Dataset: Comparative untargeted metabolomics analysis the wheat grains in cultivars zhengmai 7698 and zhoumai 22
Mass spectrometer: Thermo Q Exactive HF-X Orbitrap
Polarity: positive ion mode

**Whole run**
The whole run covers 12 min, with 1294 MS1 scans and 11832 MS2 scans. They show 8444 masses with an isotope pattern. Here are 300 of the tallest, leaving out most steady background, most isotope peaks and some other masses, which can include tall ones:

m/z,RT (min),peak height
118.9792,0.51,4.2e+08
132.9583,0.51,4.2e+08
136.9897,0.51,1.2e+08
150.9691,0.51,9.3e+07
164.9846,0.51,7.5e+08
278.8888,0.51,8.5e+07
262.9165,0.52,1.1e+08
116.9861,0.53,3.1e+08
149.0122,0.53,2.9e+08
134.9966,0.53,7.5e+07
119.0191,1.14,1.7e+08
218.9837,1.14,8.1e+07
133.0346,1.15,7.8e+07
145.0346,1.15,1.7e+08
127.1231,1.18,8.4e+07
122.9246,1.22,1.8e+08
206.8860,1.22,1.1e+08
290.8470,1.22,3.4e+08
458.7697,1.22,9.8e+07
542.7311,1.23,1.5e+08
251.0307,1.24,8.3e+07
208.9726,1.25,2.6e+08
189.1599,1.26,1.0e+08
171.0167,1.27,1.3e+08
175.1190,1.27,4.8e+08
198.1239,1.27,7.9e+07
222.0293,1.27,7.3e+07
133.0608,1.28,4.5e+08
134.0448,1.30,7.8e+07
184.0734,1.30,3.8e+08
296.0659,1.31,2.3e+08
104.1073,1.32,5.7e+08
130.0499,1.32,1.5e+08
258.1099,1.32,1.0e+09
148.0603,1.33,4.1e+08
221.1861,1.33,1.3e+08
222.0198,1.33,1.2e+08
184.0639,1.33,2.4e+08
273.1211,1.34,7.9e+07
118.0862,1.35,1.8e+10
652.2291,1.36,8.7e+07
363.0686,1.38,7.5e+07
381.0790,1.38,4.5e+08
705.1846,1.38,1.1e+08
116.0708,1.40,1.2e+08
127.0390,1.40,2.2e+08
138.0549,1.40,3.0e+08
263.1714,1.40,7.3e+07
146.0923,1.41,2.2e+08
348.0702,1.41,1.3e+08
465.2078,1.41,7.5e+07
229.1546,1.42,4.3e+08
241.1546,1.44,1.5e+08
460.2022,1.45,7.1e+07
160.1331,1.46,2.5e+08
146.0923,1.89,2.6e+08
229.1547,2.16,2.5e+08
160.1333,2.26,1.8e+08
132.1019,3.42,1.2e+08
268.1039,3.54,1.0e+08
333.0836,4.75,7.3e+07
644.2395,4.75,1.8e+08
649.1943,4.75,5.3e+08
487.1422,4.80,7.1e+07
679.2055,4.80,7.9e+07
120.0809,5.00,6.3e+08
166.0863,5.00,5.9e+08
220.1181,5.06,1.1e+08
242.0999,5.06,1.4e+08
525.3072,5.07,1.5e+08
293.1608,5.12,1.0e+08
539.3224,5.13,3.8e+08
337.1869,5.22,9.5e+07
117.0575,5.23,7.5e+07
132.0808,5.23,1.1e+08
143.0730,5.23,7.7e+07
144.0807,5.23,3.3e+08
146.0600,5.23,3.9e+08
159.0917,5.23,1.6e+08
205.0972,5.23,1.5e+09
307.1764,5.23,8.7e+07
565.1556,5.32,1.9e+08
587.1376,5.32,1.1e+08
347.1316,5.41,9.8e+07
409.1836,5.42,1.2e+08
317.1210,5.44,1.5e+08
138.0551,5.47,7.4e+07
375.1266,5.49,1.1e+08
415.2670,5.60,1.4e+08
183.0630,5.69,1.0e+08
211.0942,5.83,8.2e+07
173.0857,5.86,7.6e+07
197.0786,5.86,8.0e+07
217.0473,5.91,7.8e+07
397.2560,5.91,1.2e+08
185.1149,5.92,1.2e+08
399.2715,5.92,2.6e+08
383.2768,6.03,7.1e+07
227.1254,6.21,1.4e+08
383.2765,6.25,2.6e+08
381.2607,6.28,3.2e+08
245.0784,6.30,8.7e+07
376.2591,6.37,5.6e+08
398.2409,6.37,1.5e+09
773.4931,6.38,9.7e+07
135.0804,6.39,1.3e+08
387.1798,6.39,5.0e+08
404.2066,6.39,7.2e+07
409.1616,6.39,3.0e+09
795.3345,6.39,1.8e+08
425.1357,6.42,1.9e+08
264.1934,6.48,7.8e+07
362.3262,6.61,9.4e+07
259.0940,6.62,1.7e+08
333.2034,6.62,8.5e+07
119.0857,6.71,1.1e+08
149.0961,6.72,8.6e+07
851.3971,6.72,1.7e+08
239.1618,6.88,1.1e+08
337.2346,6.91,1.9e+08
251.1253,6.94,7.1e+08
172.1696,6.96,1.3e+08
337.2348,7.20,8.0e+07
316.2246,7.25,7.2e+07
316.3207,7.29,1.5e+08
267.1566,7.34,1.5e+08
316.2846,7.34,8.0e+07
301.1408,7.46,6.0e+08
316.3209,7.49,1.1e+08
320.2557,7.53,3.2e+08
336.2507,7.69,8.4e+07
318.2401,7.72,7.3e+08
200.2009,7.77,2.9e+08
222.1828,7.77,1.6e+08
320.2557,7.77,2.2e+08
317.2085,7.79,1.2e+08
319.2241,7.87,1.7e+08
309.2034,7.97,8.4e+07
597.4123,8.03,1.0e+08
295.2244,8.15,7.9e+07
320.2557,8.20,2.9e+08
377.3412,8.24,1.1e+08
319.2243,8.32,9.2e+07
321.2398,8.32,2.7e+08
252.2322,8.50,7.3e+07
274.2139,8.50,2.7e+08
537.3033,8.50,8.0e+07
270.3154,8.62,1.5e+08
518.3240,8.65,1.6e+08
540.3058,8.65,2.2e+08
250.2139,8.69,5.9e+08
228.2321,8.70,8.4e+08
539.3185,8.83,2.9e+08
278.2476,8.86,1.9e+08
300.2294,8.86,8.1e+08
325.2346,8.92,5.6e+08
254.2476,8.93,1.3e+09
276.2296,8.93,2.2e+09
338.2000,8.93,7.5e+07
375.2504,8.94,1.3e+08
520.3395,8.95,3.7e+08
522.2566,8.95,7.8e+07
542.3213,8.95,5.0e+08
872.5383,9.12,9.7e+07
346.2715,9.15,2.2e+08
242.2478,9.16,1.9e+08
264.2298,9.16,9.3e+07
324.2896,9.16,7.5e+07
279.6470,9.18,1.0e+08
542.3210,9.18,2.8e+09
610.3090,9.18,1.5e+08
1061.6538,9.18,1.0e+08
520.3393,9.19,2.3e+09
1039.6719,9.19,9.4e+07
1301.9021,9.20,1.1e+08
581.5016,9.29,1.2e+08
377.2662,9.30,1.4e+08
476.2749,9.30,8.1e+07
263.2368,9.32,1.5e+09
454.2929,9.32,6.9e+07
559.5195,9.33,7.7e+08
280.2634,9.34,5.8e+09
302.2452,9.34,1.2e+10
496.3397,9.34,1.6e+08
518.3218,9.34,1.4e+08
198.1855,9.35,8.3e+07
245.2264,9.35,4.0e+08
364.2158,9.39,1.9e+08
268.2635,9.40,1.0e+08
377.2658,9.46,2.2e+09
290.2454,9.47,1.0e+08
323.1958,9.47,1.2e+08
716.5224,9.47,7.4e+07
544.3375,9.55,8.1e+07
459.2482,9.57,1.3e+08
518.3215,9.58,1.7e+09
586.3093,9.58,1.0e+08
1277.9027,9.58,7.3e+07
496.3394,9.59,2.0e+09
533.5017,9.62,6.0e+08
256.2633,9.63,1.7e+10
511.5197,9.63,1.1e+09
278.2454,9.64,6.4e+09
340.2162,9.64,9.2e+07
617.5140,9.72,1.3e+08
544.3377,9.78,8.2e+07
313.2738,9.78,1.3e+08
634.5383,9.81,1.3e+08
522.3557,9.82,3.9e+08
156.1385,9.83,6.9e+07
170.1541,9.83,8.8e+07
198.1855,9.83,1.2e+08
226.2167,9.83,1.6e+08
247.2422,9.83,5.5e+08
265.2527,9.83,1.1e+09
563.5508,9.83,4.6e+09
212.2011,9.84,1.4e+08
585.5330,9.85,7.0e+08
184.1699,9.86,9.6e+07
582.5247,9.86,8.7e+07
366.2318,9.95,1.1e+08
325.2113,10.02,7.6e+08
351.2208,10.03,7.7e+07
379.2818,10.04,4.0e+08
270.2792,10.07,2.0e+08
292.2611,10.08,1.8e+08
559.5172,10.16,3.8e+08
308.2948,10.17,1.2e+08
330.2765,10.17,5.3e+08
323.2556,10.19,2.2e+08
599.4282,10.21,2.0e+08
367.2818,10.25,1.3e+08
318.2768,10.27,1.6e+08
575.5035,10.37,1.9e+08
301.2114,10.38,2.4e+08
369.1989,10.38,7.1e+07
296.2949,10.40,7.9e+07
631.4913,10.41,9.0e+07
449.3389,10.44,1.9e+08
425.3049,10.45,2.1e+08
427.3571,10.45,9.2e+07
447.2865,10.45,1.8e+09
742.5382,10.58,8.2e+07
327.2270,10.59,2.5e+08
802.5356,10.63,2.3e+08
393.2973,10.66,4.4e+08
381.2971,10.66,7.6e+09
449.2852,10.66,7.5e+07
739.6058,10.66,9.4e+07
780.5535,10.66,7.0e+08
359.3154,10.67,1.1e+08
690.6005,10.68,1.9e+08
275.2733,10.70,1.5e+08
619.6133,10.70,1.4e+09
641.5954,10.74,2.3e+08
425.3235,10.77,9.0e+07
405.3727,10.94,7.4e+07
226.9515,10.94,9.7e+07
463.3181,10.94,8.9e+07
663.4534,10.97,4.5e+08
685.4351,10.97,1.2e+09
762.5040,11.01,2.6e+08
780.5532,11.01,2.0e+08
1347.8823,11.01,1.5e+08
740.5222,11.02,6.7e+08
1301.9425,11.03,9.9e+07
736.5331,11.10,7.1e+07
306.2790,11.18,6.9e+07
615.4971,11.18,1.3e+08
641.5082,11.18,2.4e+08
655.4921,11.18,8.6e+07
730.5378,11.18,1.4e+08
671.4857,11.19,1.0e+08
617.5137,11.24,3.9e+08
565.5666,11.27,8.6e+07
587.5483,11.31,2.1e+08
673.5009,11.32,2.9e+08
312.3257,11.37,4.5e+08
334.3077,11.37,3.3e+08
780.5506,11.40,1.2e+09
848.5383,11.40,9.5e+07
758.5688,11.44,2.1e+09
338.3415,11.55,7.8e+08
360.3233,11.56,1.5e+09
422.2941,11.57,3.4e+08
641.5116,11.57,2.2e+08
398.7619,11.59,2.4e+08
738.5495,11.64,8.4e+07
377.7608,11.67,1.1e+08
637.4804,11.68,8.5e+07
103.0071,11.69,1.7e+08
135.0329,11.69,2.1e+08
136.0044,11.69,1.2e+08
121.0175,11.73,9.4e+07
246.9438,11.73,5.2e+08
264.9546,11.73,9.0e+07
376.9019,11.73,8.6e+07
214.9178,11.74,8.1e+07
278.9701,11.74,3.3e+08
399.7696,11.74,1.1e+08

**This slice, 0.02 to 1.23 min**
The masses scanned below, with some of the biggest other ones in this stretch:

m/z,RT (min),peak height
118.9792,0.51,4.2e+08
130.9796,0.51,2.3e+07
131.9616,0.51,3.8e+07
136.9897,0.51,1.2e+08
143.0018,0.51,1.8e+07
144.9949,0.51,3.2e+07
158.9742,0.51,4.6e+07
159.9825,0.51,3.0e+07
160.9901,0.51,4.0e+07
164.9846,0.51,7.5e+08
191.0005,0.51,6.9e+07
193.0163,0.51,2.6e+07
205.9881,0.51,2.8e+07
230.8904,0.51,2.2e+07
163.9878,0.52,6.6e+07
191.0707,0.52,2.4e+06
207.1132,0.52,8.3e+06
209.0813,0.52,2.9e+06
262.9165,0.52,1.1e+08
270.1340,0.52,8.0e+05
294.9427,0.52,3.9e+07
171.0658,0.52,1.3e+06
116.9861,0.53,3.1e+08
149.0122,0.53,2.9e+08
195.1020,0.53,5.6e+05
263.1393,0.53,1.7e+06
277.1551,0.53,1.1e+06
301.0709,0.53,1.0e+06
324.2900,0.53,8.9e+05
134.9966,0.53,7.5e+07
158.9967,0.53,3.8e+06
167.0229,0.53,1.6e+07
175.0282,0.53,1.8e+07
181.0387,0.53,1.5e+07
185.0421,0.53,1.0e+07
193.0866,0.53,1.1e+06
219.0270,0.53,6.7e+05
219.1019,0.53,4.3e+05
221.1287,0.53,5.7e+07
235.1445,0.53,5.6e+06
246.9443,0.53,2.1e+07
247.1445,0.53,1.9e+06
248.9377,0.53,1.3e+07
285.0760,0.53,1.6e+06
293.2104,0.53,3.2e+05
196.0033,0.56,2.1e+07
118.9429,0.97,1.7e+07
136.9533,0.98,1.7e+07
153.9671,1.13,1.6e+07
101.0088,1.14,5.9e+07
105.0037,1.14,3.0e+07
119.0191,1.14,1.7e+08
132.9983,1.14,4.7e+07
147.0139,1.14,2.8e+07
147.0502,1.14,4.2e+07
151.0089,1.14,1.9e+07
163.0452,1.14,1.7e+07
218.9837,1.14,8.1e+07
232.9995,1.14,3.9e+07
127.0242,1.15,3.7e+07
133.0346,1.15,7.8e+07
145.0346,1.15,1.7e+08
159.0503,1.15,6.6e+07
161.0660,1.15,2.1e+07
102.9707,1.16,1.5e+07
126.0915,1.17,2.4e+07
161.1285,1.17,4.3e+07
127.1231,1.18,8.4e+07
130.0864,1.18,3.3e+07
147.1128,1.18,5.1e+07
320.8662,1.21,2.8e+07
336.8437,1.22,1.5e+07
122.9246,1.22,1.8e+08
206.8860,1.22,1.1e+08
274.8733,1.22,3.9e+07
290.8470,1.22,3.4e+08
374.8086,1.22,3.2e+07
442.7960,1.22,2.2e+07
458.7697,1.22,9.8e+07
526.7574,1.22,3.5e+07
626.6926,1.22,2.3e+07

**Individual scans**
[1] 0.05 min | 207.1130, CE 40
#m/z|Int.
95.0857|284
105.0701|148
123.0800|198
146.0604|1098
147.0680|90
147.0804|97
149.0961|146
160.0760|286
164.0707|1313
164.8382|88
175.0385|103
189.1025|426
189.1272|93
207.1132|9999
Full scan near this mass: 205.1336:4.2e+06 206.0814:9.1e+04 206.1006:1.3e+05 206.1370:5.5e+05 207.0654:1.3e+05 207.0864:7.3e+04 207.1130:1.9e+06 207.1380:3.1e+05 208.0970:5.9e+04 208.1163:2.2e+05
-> C11H15N2O2+; most likely C11H14N2O2 as [M+H]+. No structure assigned. (p = 0.99).
Fragment ions:
  95.0857 C7H11+ loss of C4H4N2O2
  105.0701 C8H9+ loss of C3H6N2O2
  123.0800 C8H11O+ loss of C3H4N2O
  146.0604 C9H8NO+ loss of C2H7NO
  147.0804 C10H11O+ loss of CH4N2O
  149.0961 C10H13O+ loss of CH2N2O
  160.0760 C10H10NO+ loss of CH5NO
  164.0707 C9H10NO2+ loss of C2H5N
  189.1025 C11H13N2O+ loss of H2O
  207.1132 precursor

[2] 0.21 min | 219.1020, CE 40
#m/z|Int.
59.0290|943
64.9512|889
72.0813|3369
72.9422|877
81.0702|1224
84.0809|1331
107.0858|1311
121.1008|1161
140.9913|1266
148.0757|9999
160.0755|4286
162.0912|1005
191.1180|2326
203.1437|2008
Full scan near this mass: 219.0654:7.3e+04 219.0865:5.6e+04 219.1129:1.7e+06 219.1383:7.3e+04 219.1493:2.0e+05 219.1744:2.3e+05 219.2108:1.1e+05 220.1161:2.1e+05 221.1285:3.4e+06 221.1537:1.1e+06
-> Low-mass fragments fit 107.0858 C8H11+, 84.0809 C5H10N+, 81.0702 C6H9+, 72.0813 C4H10N+. The spectrum may be mixed.

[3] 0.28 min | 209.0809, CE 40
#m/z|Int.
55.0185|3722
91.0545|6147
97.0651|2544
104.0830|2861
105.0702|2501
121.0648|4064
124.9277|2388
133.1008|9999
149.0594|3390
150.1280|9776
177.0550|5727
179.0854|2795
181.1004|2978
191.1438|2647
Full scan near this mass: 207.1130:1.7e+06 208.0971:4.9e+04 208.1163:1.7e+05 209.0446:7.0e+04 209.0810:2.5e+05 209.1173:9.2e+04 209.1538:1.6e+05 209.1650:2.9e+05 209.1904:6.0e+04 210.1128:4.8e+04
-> Ion formula C11H13O4+; adduct and structure open. (p = 0.92).
Ranked candidates for C11H12O4 [M+H]+:
  Sinapaldehyde, COc1cc(C=CC=O)cc(OC)c1O, p=6%
  Methyl ferulate, COC(=O)C=Cc1ccc(O)c(OC)c1, p=5%
  something else, p=89%
Fragment ions:
  55.0185 C3H3O+ loss of C8H10O3
  91.0545 C7H7+ loss of C4H6O4
  97.0651 C6H9O+ loss of C5H4O3
  105.0702 C8H9+ loss of C3H4O4
  121.0648 C8H9O+ loss of C3H4O3
  149.0594 C9H9O2+ loss of C2H4O2
  177.0550 C10H9O3+ loss of CH4O

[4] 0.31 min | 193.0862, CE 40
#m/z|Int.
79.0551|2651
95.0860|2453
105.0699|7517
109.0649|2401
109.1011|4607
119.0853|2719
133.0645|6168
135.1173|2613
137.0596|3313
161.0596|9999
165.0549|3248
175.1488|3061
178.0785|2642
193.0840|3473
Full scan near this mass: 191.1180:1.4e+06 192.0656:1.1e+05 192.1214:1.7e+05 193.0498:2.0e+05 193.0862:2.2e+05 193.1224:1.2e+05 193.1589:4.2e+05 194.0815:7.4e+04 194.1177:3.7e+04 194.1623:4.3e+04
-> Ion formula C11H13O3+; adduct and structure open. (p = 1.00).
Ranked candidates for C11H14O4 [M+H-H2O]+:
  Sinapyl alcohol, COc1cc(C=CCO)cc(OC)c1O, p=31%
  something else, p=69%
Fragment ions:
  79.0551 C6H7+ loss of C5H6O3
  95.0860 C7H11+ loss of C4H2O3
  105.0699 C8H9+ loss of C3H4O3
  109.0649 C7H9O+ loss of C4H4O2
  109.1011 C8H13+ loss of C3O3
  119.0853 C9H11+ loss of C2H2O3
  133.0645 C9H9O+ loss of C2H4O2
  137.0596 C8H9O2+ loss of C3H4O
  161.0596 C10H9O2+ loss of CH4O
  165.0549 C9H9O3+ loss of C2H4

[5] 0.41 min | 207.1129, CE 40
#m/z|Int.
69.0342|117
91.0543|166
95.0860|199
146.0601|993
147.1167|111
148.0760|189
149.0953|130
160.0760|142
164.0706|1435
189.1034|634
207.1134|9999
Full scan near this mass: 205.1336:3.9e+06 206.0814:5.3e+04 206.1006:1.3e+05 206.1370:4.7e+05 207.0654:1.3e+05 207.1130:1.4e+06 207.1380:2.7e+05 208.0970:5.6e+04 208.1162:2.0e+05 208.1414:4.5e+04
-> C11H15N2O2+; most likely C11H14N2O2 as [M+H]+. No structure assigned. (p = 0.99).
Fragment ions:
  69.0342 C4H5O+ loss of C7H10N2O
  91.0543 C7H7+ loss of C4H8N2O2
  95.0860 C7H11+ loss of C4H4N2O2
  146.0601 C9H8NO+ loss of C2H7NO
  148.0760 C9H10NO+ loss of C2H5NO
  160.0760 C10H10NO+ loss of CH5NO
  164.0706 C9H10NO2+ loss of C2H5N
  189.1034 C11H13N2O+ loss of H2O
  207.1134 precursor

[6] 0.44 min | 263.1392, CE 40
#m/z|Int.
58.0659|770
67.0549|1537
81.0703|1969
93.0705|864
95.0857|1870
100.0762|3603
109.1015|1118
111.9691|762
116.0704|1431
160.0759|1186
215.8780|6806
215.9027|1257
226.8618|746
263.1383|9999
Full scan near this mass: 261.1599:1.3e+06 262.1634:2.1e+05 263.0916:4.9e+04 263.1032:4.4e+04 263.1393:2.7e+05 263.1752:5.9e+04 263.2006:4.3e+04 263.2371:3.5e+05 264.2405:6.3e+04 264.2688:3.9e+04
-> Best ion formula, uncertain: C14H19N2O3+. This spectrum alone may not be enough to confirm it. (p = 0.67) The spectrum may be mixed.
Ranked candidates for C14H18N2O3 [M+H]+:
  Prolylyphenylalanine, O=C(O)C(Cc1ccccc1)NC(=O)C1CCCN1, p=44%
  something else, p=56%
Fragment ions:
  58.0659 C3H8N+
  67.0549 C5H7+ loss of C9H12N2O3
  81.0703 C6H9+ loss of C8H10N2O3
  93.0705 C7H9+ loss of C7H10N2O3
  95.0857 C7H11+ loss of C7H8N2O3
  100.0762 C5H10NO+ loss of C9H9NO2
  109.1015 C8H13+ loss of C6H6N2O3
  116.0704 C5H10NO2+ loss of C9H9NO
  160.0759 C10H10NO+ loss of C4H9NO2
  263.1383 precursor

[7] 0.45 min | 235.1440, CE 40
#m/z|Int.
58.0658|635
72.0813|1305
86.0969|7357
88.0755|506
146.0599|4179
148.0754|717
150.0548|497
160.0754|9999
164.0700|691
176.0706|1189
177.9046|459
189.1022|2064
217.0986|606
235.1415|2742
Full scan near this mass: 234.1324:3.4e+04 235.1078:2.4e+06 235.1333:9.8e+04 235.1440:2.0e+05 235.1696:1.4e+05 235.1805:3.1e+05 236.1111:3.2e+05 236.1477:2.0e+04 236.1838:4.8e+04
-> [M+H]+ of C13H18N2O2; best candidate, uncertain: CC(O)CNCCc1c[nH]c2ccc(O)cc12. (p = 0.53) The spectrum may be mixed.
Ranked candidates for C13H18N2O2 [M+H]+:
  CC(O)CNCCc1c[nH]c2ccc(O)cc12, p=53%
  CC(CO)NCCc1c[nH]c2ccc(O)cc12, p=4%
  something else, p=43%
Fragment ions:
  58.0658 C3H8N+ loss of C10H11NO2
  72.0813 C4H10N+ loss of C9H9NO2
  86.0969 C5H12N+ loss of C8H7NO2
  88.0755 C4H10NO+ loss of C9H9NO
  146.0599 C9H8NO+ loss of C4H11NO
  148.0754 C9H10NO+ loss of C4H9NO
  150.0548 C8H8NO2+ loss of C5H11N
  160.0754 C10H10NO+ loss of C3H9NO
  176.0706 C10H10NO2+ loss of C3H9N
  189.1022 C11H13N2O+ loss of C2H6O

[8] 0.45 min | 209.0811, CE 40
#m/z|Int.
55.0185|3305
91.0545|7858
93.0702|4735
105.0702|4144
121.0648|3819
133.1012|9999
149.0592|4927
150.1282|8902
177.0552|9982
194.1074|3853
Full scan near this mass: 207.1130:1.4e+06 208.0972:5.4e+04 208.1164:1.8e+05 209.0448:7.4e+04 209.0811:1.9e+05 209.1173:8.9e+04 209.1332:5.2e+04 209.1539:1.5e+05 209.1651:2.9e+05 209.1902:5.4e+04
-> Ion formula C11H13O4+; adduct and structure open. (p = 0.92).
Ranked candidates for C11H12O4 [M+H]+:
  Sinapaldehyde, COc1cc(C=CC=O)cc(OC)c1O, p=6%
  Methyl ferulate, COC(=O)C=Cc1ccc(O)c(OC)c1, p=5%
  something else, p=89%
Fragment ions:
  55.0185 C3H3O+ loss of C8H10O3
  91.0545 C7H7+ loss of C4H6O4
  93.0702 C7H9+ loss of C4H4O4
  105.0702 C8H9+ loss of C3H4O4
  121.0648 C8H9O+ loss of C3H4O3
  149.0592 C9H9O2+ loss of C2H4O2
  177.0552 C10H9O3+ loss of CH4O

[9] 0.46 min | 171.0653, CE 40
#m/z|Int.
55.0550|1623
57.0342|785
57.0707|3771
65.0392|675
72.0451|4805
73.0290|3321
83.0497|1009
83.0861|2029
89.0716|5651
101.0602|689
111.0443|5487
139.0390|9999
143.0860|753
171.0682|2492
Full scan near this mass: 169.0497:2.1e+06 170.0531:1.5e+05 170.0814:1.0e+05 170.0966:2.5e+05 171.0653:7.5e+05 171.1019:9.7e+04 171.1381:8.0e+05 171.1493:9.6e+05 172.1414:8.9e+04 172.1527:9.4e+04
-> C8H11O4+; most likely C8H10O4 as [M+H]+. No structure assigned. (p = 0.84) The spectrum may be mixed.
Fragment ions:
  55.0550 C4H7+ loss of C4H4O4
  57.0342 C3H5O+ loss of C5H6O3
  57.0707 C4H9+ loss of C4H2O4
  65.0392 C5H5+ loss of C3H6O4
  73.0290 C3H5O2+ loss of C5H6O2
  83.0497 C5H7O+ loss of C3H4O3
  83.0861 C6H11+ loss of C2O4
  101.0602 C5H9O2+ loss of C3H2O2
  111.0443 C6H7O2+ loss of C2H4O2
  139.0390 C7H7O3+ loss of CH4O

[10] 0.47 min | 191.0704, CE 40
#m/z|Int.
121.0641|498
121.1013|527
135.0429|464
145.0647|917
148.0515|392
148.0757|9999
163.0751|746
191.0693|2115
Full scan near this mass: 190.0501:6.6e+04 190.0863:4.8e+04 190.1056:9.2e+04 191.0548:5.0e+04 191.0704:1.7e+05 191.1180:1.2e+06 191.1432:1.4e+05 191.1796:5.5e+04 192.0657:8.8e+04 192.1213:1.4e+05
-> Best ion formula, uncertain: C11H11O3+. This ion alone may not settle the call. The spectrum may be mixed.

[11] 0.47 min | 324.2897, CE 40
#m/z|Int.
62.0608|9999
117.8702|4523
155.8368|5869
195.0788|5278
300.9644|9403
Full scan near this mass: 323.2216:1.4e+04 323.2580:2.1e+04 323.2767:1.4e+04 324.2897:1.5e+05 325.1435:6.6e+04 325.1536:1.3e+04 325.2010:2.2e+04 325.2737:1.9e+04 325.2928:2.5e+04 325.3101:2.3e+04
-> Level 3: NAE 18:2 | C20H37NO2 | [M+H]+.
Fragment ions:
  62.0608 C2H8NO+

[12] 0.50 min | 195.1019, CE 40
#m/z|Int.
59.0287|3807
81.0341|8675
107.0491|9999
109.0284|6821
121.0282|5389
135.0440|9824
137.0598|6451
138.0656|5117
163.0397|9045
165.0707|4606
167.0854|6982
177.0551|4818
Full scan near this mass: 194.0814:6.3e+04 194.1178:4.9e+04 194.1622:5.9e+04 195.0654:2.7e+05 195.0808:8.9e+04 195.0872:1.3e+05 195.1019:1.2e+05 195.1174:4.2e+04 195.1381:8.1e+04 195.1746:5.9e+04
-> Best ion formula, uncertain: C11H15O3+. (p = 0.79) The spectrum may be mixed.
Ranked candidates for C11H14O3 [M+H]+:
  Aspergone A, CCCC1=CC(=CC=CCO)OC1=O, p=9%
  3,4-dimethyl-2,4-dihydro-1,5-benzodioxepin-3-ol, CC1Oc2ccccc2OCC1(C)O, p=4%
  1-(2,3-dihydro-1,4-benzodioxin-3-yl)propan-2-ol, CC(O)CC1COc2ccccc2O1, p=3%
  something else, p=84%
Fragment ions:
  81.0341 C5H5O+ loss of C6H10O2
  107.0491 C7H7O+ loss of C4H8O2
  109.0284 C6H5O2+ loss of C5H10O
  121.0282 C7H5O2+ loss of C4H10O
  135.0440 C8H7O2+ loss of C3H8O
  137.0598 C8H9O2+ loss of C3H6O

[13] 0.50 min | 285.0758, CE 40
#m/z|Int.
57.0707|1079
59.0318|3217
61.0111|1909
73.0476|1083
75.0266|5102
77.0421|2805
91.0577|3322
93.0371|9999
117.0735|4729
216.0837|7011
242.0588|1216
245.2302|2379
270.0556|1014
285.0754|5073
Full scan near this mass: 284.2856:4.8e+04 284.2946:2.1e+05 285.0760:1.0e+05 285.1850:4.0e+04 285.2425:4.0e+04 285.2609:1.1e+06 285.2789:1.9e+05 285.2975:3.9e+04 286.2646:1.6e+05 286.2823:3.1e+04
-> Ion formula C16H13O5+; adduct and structure open. This scan alone may not settle the call. Much of the strong signal is not assigned to this ion. The spectrum may be mixed.

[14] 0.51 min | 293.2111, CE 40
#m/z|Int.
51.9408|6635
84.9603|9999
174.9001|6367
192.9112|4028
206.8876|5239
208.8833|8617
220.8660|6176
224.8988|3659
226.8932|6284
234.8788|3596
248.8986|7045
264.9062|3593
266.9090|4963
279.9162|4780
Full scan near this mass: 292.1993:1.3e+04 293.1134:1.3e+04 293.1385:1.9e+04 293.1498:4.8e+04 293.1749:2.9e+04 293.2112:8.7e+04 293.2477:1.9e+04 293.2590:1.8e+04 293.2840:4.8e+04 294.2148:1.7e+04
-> No annotation. The spectrum may be mixed.

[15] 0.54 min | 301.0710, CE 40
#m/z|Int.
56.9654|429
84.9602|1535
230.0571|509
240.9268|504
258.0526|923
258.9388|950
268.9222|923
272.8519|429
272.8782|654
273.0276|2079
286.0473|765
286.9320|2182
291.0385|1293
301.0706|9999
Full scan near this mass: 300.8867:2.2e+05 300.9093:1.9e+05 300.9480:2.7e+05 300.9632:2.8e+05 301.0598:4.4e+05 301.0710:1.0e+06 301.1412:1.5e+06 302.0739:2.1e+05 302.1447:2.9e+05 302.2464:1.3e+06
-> Best ion formula, uncertain: C16H13O6+. The spectrum may be mixed.

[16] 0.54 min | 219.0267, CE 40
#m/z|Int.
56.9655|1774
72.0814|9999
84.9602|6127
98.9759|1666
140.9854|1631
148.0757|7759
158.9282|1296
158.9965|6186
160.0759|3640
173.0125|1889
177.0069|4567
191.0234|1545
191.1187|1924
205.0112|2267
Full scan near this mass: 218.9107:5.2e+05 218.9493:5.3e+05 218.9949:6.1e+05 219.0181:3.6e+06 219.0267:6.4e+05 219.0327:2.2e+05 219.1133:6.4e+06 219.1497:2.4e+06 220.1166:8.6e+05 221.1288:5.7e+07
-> Not annotated. The spectrum may be mixed.

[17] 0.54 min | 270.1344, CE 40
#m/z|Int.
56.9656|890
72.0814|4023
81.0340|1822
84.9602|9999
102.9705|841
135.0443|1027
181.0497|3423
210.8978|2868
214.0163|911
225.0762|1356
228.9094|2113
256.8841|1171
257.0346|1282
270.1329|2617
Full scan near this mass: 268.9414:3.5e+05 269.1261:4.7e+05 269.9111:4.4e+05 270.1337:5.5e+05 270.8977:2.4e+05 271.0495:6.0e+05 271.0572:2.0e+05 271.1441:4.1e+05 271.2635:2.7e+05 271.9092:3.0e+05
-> Neutral losses: C2H7N to 225.0762. Low-mass fragments fit 81.0340 C5H5O+, 72.0814 C4H10N+.

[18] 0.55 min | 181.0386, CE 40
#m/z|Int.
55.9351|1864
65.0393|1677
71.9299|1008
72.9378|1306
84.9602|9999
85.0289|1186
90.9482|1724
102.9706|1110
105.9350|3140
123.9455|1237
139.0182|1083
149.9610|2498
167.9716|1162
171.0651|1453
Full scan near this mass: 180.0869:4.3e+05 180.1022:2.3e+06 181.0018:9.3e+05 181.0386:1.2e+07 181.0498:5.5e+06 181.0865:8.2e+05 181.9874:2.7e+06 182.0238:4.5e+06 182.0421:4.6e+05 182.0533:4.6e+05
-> Likely metal adduct ion. (p = 0.55)

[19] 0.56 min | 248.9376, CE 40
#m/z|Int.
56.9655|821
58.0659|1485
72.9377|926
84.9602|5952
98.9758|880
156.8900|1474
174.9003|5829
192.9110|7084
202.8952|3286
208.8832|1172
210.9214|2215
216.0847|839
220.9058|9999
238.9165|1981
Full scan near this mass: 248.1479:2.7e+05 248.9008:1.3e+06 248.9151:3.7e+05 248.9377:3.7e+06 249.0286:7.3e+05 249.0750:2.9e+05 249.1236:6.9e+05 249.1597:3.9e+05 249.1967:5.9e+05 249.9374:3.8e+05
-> Likely inorganic or metal-containing ion. (p = 0.65) The spectrum may be mixed.

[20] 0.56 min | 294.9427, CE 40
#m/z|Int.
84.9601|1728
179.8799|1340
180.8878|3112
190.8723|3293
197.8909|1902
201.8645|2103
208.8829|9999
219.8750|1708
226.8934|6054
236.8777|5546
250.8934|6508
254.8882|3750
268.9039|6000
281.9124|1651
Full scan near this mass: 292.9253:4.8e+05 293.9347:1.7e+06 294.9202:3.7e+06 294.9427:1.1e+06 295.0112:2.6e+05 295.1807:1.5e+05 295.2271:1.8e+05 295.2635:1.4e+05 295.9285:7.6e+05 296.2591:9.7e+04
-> Likely inorganic or metal-containing ion. (p = 0.80) The spectrum may be mixed.

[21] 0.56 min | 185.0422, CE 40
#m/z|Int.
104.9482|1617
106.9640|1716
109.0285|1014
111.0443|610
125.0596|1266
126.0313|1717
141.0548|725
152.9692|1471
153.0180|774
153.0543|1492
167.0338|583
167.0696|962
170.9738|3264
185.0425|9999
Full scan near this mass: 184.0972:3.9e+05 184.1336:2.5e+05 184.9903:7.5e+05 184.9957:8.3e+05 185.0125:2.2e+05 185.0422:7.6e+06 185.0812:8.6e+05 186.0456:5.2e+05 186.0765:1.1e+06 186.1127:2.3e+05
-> Ion formula C6H10NaO5+; adduct and structure open. This ion alone may not settle the call.

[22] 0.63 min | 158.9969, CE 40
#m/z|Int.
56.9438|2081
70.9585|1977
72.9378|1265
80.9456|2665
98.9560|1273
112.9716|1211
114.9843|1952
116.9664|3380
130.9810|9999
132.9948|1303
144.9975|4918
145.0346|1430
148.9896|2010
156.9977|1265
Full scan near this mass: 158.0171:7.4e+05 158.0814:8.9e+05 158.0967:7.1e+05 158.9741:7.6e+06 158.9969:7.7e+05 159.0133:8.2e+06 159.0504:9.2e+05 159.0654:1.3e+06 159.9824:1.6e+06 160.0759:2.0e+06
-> Likely inorganic or metal-containing ion. (p = 0.65) The spectrum may be mixed.

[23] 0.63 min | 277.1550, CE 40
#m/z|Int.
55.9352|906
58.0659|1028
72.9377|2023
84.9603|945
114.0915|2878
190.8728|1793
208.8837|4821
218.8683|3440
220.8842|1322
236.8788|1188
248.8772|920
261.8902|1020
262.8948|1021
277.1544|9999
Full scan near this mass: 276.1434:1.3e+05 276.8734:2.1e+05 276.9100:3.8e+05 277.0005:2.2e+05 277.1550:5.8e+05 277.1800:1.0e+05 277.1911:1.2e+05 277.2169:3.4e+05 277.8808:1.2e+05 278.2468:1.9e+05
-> Best ion formula, uncertain: C15H21N2O3+. This scan alone may not settle the call. The spectrum may be mixed.

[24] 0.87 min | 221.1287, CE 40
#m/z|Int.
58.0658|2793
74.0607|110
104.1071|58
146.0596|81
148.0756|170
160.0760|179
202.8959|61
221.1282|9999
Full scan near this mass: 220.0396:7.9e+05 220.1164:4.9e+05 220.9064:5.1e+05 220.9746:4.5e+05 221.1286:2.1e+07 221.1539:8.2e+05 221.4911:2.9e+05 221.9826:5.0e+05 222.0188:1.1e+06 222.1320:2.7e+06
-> C12H17N2O2+; most likely C12H16N2O2 as [M+H]+. No structure assigned. (p = 0.81).
Ranked candidates for C12H16N2O2 [M+H]+:
  O=c1cccc2n1CC1CC2CN(CO)C1, p=46%
  C[N+]1([O-])CC2CC(C1)c1cccc(=O)n1C2, p=3%
  something else, p=51%
Fragment ions:
  58.0658 C3H8N+ loss of C9H9NO2
  148.0756 C9H10NO+ loss of C3H7NO
  160.0760 C10H10NO+ loss of C2H7NO
  221.1282 precursor

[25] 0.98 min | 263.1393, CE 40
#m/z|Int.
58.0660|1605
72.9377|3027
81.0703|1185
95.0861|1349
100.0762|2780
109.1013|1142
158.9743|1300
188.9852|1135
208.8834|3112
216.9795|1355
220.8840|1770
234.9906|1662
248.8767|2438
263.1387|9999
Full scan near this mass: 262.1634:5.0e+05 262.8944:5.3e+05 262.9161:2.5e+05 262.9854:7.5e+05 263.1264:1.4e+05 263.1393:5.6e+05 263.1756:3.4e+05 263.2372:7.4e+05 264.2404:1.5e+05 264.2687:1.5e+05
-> Low-mass fragments fit 109.1013 C8H13+, 100.0762 C5H10NO+, 95.0861 C7H11+, 81.0703 C6H9+, 58.0660 C3H8N+. The spectrum may be mixed.

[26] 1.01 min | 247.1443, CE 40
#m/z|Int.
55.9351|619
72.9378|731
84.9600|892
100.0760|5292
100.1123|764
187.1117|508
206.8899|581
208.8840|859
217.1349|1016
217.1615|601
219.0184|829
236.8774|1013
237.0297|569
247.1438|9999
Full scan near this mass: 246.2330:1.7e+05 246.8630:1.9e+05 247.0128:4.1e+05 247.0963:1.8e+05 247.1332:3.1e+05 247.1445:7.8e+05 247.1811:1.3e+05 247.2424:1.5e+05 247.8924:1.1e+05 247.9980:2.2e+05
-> Best ion formula, uncertain: C14H19N2O2+. This spectrum alone may not be enough to confirm it. (p = 0.50) The spectrum may be mixed.
Fragment ions:
  100.0760 C5H10NO+ loss of C9H9NO
  100.1123 C6H14N+ loss of C8H5NO2
  187.1117 C13H15O+ loss of CH4N2O
  217.1349 C13H17N2O+ loss of CH2O
  247.1438 precursor

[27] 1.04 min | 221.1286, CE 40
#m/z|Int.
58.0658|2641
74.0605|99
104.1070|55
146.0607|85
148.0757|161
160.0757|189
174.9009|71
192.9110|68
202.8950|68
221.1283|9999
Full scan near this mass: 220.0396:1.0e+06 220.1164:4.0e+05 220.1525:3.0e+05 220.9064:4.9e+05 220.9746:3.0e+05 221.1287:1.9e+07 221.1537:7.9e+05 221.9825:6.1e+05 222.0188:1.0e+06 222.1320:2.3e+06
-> C12H17N2O2+; most likely C12H16N2O2 as [M+H]+. No structure assigned. (p = 0.81).
Ranked candidates for C12H16N2O2 [M+H]+:
  O=c1cccc2n1CC1CC2CN(CO)C1, p=46%
  C[N+]1([O-])CC2CC(C1)c1cccc(=O)n1C2, p=3%
  something else, p=51%
Fragment ions:
  58.0658 C3H8N+ loss of C9H9NO2
  148.0757 C9H10NO+ loss of C3H7NO
  160.0757 C10H10NO+ loss of C2H7NO
  221.1283 precursor

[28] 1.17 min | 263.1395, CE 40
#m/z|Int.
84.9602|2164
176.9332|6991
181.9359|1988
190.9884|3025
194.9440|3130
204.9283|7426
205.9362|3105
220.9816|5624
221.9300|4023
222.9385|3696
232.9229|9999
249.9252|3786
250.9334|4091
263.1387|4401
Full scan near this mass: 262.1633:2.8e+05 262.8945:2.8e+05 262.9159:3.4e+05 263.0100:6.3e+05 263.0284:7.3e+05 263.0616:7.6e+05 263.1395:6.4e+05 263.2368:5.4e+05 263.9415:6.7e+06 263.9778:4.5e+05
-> Unknown. The spectrum may be mixed.

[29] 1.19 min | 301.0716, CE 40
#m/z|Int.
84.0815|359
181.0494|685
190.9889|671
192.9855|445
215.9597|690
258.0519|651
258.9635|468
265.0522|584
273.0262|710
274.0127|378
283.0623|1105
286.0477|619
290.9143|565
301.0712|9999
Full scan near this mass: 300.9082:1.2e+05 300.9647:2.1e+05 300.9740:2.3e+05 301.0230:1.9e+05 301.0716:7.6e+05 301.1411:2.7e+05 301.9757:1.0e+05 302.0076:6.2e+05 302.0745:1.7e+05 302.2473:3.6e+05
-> Neutral losses: H2O to 283.0623, 2 H2O to 265.0522. Low-mass fragments fit 84.0815 C5H10N+. The spectrum may be mixed.

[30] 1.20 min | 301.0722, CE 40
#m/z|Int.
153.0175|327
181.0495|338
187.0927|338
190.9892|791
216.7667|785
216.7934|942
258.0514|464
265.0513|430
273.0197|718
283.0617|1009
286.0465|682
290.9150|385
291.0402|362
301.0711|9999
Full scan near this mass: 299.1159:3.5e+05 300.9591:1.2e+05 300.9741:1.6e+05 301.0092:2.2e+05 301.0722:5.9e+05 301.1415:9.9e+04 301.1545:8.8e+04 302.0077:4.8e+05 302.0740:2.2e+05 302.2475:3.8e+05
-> Best ion formula, uncertain: C16H13O6+. This scan alone may not settle the call. The spectrum may be mixed.

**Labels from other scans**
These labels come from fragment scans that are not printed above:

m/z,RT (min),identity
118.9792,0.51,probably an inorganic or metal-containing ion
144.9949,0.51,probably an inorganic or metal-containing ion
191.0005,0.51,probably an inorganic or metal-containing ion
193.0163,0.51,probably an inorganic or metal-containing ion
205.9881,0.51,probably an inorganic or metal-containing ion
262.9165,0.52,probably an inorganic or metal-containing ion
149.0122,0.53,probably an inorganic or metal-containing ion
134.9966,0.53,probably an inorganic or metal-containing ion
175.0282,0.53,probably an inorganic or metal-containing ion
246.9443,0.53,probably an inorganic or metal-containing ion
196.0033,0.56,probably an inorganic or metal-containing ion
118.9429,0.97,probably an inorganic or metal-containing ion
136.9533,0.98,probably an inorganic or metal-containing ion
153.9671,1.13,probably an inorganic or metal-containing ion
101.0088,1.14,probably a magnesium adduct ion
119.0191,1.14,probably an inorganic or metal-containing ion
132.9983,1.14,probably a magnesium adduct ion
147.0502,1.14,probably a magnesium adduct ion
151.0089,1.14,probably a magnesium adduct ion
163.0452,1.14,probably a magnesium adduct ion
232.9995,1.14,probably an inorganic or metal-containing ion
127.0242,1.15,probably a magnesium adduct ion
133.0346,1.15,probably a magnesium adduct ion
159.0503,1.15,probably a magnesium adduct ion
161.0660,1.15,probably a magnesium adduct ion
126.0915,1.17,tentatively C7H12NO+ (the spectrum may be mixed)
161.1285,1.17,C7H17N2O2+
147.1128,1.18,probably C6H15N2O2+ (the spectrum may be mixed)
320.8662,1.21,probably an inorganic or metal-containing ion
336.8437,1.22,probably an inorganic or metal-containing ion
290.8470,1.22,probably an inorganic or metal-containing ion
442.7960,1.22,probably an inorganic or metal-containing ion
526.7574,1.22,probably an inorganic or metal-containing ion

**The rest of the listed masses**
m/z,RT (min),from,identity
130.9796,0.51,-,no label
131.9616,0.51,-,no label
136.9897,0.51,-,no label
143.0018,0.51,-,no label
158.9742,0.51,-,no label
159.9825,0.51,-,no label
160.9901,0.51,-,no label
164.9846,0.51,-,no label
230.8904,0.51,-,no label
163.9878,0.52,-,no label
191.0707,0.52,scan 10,tentatively C11H11O3+ (the spectrum may be mixed)
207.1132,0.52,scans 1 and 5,probably C11H14N2O2 [M+H]+
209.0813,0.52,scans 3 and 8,C11H13O4+
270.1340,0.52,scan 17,no label
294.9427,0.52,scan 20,probably an inorganic or metal-containing ion
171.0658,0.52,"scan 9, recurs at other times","probably C8H10O4 [M+H]+ (the spectrum may be mixed) (perhaps background, or a peak's tail)"
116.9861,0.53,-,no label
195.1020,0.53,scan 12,tentatively C11H15O3+ (the spectrum may be mixed)
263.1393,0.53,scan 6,tentatively C14H19N2O3+ (the spectrum may be mixed)
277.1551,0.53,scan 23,tentatively C15H21N2O3+ (the spectrum may be mixed)
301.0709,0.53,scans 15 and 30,tentatively C16H13O6+ (the spectrum may be mixed)
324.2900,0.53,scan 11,"NAE 18:2, C20H37NO2 [M+H]+"
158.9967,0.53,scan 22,probably an inorganic or metal-containing ion
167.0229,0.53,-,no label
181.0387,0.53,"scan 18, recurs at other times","probably a metal adduct ion (perhaps background, or a peak's tail)"
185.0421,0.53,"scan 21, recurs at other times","probably C6H10NaO5+ (perhaps background, or a peak's tail)"
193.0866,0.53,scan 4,C11H13O3+
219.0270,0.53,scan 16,no label
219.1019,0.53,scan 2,no label
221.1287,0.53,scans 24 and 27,probably C12H16N2O2 [M+H]+
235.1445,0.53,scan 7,"tentatively CC(O)CNCCc1c[nH]c2ccc(O)cc12, C13H18N2O2 [M+H]+ (the spectrum may be mixed)"
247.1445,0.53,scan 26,tentatively C14H19N2O2+ (the spectrum may be mixed)
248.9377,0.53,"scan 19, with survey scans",probably an isotope peak of 246.9443
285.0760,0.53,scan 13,probably C16H13O5+ (the spectrum may be mixed)
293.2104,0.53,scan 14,no label
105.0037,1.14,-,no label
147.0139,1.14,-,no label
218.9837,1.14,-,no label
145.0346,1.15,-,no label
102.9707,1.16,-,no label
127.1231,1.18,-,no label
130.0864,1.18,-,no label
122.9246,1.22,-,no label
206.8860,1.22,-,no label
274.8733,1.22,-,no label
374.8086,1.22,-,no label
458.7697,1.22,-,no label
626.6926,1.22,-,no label